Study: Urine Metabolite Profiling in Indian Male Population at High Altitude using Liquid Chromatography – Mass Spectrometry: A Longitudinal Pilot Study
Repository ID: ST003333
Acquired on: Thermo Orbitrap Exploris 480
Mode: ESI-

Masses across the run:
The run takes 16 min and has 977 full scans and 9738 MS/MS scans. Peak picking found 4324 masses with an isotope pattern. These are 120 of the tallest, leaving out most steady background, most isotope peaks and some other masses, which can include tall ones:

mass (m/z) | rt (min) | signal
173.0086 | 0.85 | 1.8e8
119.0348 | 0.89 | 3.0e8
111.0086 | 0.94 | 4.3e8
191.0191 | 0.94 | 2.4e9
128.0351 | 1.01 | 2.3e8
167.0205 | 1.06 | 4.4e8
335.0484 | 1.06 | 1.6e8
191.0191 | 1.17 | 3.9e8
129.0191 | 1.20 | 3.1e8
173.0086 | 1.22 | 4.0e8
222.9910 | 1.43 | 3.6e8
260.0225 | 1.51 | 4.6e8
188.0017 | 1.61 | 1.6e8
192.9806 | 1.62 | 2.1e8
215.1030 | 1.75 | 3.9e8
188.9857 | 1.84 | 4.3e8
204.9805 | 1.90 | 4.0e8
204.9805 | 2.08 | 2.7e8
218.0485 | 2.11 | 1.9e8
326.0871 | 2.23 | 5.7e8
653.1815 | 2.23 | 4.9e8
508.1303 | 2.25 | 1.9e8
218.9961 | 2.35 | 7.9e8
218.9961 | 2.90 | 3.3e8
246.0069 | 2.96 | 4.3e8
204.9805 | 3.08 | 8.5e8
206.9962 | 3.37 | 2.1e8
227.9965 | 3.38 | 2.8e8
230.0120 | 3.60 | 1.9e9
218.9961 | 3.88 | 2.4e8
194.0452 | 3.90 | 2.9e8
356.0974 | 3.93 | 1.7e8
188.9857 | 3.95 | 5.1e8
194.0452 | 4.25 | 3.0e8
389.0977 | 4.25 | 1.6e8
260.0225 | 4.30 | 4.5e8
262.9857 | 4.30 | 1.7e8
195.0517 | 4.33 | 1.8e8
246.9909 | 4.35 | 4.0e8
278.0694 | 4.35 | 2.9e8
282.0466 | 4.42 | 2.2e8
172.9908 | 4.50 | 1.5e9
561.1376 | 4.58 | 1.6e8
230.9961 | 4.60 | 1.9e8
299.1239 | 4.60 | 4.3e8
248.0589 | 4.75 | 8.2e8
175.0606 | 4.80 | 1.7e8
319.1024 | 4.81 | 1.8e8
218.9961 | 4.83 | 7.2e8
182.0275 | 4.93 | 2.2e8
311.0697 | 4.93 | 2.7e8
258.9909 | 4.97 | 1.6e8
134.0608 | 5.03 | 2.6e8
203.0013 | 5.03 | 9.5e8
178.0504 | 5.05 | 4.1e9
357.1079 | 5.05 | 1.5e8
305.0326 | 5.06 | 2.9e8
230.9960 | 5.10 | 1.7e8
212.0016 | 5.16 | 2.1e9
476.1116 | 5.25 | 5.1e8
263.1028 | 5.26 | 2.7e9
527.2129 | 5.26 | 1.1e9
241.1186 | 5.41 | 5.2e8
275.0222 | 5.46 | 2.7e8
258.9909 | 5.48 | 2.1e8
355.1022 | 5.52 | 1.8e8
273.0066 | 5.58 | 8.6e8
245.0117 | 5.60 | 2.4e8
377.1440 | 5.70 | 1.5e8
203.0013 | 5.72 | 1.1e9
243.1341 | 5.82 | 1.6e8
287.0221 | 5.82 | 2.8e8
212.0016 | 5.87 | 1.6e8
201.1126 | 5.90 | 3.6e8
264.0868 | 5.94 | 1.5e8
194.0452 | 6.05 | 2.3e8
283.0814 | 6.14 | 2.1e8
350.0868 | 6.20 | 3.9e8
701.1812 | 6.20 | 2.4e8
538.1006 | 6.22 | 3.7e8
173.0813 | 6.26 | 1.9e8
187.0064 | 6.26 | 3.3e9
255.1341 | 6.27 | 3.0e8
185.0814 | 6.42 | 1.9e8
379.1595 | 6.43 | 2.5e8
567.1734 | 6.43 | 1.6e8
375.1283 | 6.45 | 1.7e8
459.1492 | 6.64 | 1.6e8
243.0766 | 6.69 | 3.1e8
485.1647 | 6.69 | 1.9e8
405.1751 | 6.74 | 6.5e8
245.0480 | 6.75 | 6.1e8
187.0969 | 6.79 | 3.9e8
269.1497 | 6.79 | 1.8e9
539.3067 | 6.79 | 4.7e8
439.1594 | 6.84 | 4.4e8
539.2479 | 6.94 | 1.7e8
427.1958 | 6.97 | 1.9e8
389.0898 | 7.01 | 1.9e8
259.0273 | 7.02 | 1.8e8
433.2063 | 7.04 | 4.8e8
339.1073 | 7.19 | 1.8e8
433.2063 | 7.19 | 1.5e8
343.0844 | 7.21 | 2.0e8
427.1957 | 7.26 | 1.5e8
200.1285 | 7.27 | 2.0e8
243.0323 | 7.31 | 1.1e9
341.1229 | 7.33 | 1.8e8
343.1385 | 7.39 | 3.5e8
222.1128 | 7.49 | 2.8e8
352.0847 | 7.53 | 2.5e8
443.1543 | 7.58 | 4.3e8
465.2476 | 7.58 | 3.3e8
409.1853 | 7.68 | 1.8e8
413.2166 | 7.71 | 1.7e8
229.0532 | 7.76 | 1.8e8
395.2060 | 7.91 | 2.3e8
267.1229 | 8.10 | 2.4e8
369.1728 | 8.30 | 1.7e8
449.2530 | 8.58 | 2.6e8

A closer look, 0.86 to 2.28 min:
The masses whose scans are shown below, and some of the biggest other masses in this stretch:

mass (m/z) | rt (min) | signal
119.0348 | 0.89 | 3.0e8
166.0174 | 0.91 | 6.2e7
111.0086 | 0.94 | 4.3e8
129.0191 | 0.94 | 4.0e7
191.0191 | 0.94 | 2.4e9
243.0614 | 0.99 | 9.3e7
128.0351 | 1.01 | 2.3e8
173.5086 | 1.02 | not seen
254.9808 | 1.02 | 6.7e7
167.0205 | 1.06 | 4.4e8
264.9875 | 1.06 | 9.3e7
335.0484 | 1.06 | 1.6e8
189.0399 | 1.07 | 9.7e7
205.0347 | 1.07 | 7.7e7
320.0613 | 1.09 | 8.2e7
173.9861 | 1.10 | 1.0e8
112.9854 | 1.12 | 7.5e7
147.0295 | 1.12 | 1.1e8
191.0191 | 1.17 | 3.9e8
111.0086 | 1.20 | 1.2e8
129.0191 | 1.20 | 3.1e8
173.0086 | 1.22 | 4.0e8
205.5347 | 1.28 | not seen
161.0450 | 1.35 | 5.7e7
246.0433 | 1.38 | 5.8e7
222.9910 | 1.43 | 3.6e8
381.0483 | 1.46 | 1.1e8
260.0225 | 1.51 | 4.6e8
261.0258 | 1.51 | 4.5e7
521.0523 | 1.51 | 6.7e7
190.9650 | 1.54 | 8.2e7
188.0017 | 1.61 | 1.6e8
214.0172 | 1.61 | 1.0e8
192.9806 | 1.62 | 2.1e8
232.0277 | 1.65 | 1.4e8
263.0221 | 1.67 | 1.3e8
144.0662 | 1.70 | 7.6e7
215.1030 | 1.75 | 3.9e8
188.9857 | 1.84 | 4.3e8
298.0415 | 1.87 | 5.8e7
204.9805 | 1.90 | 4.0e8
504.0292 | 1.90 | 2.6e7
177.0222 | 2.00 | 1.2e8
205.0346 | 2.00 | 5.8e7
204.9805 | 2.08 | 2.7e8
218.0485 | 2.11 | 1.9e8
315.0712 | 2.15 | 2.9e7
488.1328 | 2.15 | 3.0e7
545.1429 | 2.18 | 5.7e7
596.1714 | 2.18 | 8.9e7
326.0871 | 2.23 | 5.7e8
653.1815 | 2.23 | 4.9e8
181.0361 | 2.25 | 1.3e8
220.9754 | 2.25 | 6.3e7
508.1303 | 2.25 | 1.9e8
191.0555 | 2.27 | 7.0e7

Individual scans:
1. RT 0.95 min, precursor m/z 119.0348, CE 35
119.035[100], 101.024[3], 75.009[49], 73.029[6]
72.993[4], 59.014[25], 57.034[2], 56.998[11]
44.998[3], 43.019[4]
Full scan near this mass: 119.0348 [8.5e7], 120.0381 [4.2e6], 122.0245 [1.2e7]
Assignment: Assigned product ions: 75.009 C2H3O3-, 73.029 C3H5O2-, 59.014 C2H3O2-, 56.998 C2HO2-. The ion is C4H7O4-. Estimated probability 1.00. Class: Organooxygen compounds.

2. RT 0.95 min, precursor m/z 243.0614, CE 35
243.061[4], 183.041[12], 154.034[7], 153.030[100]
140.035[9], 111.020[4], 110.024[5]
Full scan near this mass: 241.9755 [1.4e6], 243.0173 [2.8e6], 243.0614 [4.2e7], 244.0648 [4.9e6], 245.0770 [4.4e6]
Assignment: Fragments: 183.041 C7H7N2O4-, 153.030 C6H5N2O3-. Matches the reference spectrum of Pseudouridine. Formula C9H12N2O6, ion [M-H]-, structure O=c1[nH]cc(C2OC(CO)C(O)C2O)c(=O)[nH]1. A positional isomer or stereoisomer could give the same spectrum. Compound class: Nucleoside and nucleotide analogues.

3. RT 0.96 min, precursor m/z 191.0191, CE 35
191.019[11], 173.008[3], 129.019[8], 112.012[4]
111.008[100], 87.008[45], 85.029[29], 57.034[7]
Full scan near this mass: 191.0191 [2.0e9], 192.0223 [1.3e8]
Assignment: The precursor loses H2O (water) to 173.008. C6H8O7, seen as [M-H]-. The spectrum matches Citric acid, OC(=O)CC(O)(CC(=O)O)C(=O)O (MSI level 2). Class: Organic acids and derivatives / Carboxylic acids and derivatives.

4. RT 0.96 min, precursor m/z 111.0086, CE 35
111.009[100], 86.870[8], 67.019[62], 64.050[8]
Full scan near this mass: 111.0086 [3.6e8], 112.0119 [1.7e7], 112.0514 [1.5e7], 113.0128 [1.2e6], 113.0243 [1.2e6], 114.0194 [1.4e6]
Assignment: Comes out with scan 3, which has this ion among its fragments, so it may be a piece broken off in the ion source. From this scan alone: Likely formula C5H4O3 ([M-H]-, ion C5H3O3-). Estimated probability 0.98.

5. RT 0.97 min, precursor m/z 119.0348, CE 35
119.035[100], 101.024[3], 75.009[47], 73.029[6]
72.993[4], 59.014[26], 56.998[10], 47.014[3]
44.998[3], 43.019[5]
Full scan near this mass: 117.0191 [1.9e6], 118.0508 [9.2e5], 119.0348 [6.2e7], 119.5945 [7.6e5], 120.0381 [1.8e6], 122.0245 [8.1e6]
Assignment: The ion is C4H7O4-. Estimated probability 1.00. Class: Organooxygen compounds.

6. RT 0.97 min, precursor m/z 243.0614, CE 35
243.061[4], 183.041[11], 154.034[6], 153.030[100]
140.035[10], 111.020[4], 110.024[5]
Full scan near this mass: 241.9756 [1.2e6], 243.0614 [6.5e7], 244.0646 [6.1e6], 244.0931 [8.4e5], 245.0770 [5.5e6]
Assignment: Assigned product ions: 183.041 C7H7N2O4-, 153.030 C6H5N2O3-, 140.035 C6H6NO3-, 110.024 C5H4NO2-. [M-H]- of Pseudouridine (C9H12N2O6); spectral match. O=c1[nH]cc(C2OC(CO)C(O)C2O)c(=O)[nH]1 No standard was run, so an isomer is possible. Belongs to Nucleoside and nucleotide analogues.

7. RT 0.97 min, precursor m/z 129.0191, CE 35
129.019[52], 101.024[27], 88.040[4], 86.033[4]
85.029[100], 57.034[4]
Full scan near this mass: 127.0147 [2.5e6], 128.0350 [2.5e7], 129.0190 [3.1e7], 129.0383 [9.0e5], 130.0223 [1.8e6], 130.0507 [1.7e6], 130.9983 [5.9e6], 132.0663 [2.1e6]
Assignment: Fragment formulas: 101.024 C4H5O3-, 85.029 C4H5O2-. Likely formula C5H6O4 ([M-H]-, ion C5H5O4-). Estimated probability 0.96.
Structure candidates for C5H6O4 [M-H]-, most likely first:
Itaconic acid, C=C(CC(=O)O)C(=O)O, p=0.38
O=C1CCC(C(=O)O)O1, p=0.07
3-hydroxy-4-oxopent-2-enoic acid, CC(=O)C(O)=CC(=O)O, p=0.07
none of these, p=0.48

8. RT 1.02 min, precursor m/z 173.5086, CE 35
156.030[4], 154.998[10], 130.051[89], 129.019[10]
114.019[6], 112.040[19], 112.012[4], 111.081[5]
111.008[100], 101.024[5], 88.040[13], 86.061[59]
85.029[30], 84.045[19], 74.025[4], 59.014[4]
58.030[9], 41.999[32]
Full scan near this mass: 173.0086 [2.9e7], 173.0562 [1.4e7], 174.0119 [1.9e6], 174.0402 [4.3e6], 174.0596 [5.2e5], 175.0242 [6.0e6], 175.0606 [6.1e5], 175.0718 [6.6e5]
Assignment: Not annotated.

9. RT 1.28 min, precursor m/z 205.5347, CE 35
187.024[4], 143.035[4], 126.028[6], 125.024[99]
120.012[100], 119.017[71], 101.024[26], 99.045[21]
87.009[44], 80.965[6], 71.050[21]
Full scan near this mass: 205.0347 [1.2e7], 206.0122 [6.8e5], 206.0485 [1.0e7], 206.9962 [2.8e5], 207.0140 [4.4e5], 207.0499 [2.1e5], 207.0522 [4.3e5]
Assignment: Not annotated.

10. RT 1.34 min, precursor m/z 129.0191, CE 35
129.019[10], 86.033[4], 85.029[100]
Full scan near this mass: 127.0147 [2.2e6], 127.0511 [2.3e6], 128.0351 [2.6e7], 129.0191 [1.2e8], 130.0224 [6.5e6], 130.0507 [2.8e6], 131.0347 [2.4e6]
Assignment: Likely formula C5H6O4 ([M-H]-, ion C5H5O4-). Estimated probability 0.99.
Structure candidates for C5H6O4 [M-H]-, most likely first:
Itaconic acid, C=C(CC(=O)O)C(=O)O, p=0.39
O=C1CCC(C(=O)O)O1, p=0.07
3-hydroxy-4-oxopent-2-enoic acid, CC(=O)C(O)=CC(=O)O, p=0.07
none of these, p=0.47

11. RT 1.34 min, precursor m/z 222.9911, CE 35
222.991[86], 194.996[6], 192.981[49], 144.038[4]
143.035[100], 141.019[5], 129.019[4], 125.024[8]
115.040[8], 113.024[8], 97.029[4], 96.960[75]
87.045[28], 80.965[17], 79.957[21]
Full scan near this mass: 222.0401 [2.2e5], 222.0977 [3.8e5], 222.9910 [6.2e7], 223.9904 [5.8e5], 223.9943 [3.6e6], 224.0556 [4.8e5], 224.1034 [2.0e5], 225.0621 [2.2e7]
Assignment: Assigned ions: 143.035 C6H7O4-, 96.960 HO4S-. Likely formula C6H8O7S ([M-H]-, ion C6H7O7S-). Estimated probability 0.99.

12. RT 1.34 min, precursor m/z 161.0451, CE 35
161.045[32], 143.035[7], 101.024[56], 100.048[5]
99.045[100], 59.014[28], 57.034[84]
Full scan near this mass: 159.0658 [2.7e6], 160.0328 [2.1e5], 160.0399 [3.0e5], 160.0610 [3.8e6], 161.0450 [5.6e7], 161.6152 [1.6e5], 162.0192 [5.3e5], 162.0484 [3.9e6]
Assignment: Fragments: 99.045 C5H7O2-, 57.034 C3H5O-. [M-H]- of Meglutol (C6H10O5); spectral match. CC(O)(CC(=O)O)CC(=O)O. Class: Fatty Acyls.

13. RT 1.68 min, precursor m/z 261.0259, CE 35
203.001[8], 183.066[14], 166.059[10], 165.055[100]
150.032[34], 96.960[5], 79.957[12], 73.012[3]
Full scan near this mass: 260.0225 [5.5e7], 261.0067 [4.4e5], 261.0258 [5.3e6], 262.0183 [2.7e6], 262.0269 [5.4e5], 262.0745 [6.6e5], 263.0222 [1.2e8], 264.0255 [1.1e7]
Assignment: The ion is C9H10NO6S-. The selected precursor is its M+1 isotope peak. Estimated probability 0.97.

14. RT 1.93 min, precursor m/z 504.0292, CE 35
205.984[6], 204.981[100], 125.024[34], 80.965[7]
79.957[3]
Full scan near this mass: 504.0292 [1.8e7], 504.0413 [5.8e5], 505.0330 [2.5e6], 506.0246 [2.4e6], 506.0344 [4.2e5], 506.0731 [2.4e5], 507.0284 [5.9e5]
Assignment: Likely inorganic or metal-containing ion. Estimated probability 0.65.

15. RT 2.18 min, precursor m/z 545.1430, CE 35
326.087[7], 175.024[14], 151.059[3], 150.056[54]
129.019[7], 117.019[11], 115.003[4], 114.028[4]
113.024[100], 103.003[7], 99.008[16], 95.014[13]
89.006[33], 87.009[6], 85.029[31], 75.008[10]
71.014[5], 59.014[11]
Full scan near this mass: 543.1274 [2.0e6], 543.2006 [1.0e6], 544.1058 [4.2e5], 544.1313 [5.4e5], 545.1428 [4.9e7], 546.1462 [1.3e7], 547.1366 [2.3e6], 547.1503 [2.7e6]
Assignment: By mass alone: 113.024 C5H5O3-, 99.008 C4H3O3-, 95.014 C5H3O2-, 85.029 C4H5O2-, 59.014 C2H3O2-. Often a marker: 113.024 (hexuronic acid or hexose fragment); isomers are possible. Candidate ion formulas, none certain: C22H29N2O12S-, score 0.37.

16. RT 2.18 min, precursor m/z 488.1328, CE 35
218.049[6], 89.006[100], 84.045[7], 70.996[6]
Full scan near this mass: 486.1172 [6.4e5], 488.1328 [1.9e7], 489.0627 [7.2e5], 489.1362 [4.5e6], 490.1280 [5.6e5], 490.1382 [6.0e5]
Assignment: By mass alone: 84.045 C4H6NO-. Candidate ion formulas, none certain: C19H26N3O10S-, score 0.44.

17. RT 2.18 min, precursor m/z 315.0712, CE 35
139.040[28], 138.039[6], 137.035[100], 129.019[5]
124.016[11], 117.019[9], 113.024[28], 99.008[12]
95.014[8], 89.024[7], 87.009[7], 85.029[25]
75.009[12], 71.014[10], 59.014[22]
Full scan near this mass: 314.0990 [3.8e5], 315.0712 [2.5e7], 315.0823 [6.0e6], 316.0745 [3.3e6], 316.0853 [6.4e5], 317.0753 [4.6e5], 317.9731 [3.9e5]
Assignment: Precursor loses C6H8O6 to 139.040. Peaks explained: 113.024 C5H5O3-, 85.029 C4H5O2-, 59.014 C2H3O2-. The ion is C13H15O9-.

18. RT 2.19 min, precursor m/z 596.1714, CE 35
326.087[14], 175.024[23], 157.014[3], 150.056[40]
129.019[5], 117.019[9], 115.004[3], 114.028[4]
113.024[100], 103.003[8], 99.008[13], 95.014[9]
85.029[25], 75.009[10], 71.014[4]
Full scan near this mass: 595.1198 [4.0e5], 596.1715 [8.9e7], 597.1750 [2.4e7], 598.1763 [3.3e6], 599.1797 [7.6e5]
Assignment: Candidate ion formulas, none certain: C25H30N3O14-, score 0.82. If right, neutral C25H31N3O14, [M-H]-. Assuming C25H30N3O14-: assigned product ions: 150.056 C8H8NO2-, 113.024 C5H5O3-, 85.029 C4H5O2-.

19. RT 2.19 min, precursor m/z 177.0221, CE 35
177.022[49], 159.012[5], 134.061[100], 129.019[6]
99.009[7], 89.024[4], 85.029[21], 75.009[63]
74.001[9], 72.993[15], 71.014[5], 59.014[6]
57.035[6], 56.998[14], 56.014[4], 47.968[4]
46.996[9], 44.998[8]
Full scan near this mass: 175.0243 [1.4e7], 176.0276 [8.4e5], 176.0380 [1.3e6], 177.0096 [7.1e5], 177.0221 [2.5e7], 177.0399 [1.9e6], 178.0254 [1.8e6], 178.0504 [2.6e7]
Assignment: Peaks explained: 85.029 C4H5O2-, 75.009 C2H3O3-, 72.993 C2HO3-, 56.998 C2HO2-. Likely formula C6H10O4S ([M-H]-, ion C6H9O4S-). Estimated probability 0.89.
Structure candidates for C6H10O4S [M-H]-, most likely first:
CSCCC(O)C(=O)C(=O)O (in silico), p=0.07
CSCC1OC(=O)C(O)C1O (in silico), p=0.03
none of these, p=0.90

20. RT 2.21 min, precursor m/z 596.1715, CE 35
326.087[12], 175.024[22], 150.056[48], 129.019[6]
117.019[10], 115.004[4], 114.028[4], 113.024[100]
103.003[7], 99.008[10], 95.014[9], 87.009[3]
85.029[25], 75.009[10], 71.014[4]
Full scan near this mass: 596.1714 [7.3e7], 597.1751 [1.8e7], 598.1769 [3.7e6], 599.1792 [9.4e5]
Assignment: Candidate ion formulas, none certain: C25H30N3O14-, score 0.80. If right, neutral C25H31N3O14, [M-H]-. Assuming C25H30N3O14-: fragment formulas: 150.056 C8H8NO2-, 113.024 C5H5O3-.

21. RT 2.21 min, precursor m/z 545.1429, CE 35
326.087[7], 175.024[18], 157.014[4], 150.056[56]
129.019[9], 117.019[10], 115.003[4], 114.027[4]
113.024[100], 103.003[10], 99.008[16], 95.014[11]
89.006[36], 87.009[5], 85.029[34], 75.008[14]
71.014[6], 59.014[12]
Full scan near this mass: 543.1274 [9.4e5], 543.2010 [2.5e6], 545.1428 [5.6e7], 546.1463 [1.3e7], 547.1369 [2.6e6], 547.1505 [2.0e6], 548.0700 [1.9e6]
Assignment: By mass alone: 113.024 C5H5O3-, 99.008 C4H3O3-, 85.029 C4H5O2-, 75.008 C2H3O3-, 59.014 C2H3O2-. Often a marker: 113.024 (hexuronic acid or hexose fragment); isomers are possible. Candidate ion formulas, none certain: C22H29N2O12S-, score 0.41.

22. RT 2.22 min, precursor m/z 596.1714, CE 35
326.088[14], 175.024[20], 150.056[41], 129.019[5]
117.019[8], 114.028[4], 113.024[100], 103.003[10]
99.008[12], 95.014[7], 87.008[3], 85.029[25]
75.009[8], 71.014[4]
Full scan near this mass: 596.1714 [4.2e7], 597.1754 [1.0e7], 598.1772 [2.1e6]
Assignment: Candidate ion formulas, none certain: C25H30N3O14-, score 0.77. If right, neutral C25H31N3O14, [M-H]-. Assuming C25H30N3O14-: fragment formulas: 175.024 C6H7O6-, 150.056 C8H8NO2-, 113.024 C5H5O3-, 85.029 C4H5O2-.

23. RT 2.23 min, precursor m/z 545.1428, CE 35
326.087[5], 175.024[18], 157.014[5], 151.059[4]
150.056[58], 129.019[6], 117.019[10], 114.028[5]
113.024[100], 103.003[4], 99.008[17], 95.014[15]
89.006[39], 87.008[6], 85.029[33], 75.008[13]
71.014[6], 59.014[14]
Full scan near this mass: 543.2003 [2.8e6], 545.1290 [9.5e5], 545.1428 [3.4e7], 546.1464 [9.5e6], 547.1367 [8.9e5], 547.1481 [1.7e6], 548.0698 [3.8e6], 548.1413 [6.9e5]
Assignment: By mass alone: 113.024 C5H5O3-, 99.008 C4H3O3-, 95.014 C5H3O2-, 85.029 C4H5O2-, 59.014 C2H3O2-. Often a marker: 113.024 (hexuronic acid or hexose fragment); isomers are possible. Candidate ion formulas, none certain: C22H29N2O12S-, score 0.38.

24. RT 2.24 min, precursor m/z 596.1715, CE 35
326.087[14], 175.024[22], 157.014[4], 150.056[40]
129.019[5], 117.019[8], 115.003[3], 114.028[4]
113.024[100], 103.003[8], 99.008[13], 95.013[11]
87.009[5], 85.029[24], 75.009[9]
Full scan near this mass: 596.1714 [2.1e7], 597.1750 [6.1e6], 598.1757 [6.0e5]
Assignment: Candidate ion formulas, none certain: C25H30N3O14-, score 0.78. If right, neutral C25H31N3O14, [M-H]-. Assuming C25H30N3O14-: assigned ions: 150.056 C8H8NO2-, 113.024 C5H5O3-, 85.029 C4H5O2-.

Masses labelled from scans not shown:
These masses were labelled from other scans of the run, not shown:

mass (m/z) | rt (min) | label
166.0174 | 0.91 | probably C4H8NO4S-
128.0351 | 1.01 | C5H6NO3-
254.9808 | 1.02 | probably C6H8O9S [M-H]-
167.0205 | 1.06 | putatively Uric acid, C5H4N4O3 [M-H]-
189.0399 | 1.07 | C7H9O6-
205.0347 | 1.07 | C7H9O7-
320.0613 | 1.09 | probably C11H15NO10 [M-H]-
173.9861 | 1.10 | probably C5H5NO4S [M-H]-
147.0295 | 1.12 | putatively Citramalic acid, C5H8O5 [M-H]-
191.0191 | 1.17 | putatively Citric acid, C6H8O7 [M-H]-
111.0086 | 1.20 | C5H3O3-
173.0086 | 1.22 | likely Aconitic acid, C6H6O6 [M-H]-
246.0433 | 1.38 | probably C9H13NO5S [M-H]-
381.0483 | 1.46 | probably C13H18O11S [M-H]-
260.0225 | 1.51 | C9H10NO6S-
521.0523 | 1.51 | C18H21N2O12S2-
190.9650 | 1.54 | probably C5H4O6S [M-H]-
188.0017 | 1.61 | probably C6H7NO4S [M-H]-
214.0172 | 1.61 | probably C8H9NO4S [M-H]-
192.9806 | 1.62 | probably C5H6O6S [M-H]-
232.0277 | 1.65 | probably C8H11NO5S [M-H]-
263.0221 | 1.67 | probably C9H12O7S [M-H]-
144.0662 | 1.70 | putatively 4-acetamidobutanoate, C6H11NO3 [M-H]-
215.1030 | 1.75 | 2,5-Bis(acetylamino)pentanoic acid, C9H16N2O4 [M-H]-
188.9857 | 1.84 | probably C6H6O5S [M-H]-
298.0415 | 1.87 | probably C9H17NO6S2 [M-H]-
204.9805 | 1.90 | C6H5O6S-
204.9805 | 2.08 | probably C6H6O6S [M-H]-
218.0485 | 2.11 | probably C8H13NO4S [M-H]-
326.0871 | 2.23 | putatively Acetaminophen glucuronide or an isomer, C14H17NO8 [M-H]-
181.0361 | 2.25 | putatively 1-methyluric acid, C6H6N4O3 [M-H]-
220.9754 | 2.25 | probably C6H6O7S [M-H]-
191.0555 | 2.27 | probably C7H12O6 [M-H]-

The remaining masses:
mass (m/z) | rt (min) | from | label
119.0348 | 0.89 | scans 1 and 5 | C4H7O4-
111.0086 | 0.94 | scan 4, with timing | C5H3O3-, probably an in-source fragment of the molecule that gives 191.0191 (putatively Citric acid)
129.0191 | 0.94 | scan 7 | probably C5H6O4 [M-H]-
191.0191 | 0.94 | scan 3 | putatively Citric acid, C6H8O7 [M-H]-
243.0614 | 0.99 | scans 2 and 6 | putatively Pseudouridine, C9H12N2O6 [M-H]-
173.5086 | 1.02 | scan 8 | unknown
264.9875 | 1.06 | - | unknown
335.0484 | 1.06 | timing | probably [2M-H]- of the molecule that gives 167.0205 (putatively Uric acid)
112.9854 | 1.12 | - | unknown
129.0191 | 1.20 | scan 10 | probably C5H6O4 [M-H]-
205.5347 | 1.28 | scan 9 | unknown
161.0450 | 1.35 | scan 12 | putatively Meglutol, C6H10O5 [M-H]-
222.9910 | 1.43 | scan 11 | probably C6H8O7S [M-H]-
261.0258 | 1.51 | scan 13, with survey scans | probably an isotope peak of 260.0225
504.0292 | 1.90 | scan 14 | probably an inorganic or metal-containing ion
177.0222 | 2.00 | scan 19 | probably C6H10O4S [M-H]-
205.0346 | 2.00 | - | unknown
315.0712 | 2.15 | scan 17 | probably C13H15O9-
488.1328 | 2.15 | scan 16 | unknown
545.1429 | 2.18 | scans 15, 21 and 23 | unknown
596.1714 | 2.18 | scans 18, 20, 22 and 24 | unknown
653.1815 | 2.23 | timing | probably [2M-H]- of the molecule that gives 326.0871 (putatively Acetaminophen glucuronide or an isomer)
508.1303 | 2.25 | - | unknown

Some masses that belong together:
- At 0.94 min, 2 masses probably come from one molecule, putatively Citric acid (C6H8O7): 191.0191 [M-H]- and 111.0086 fragment.
- At 1.06 min, 2 masses probably come from one molecule, putatively Uric acid (C5H4N4O3): 167.0205 [M-H]- and 335.0484 [2M-H]-.
- At 2.23 min, 2 masses probably come from one molecule, putatively Acetaminophen glucuronide or an isomer (C14H17NO8): 326.0871 [M-H]- and 653.1815 [2M-H]-.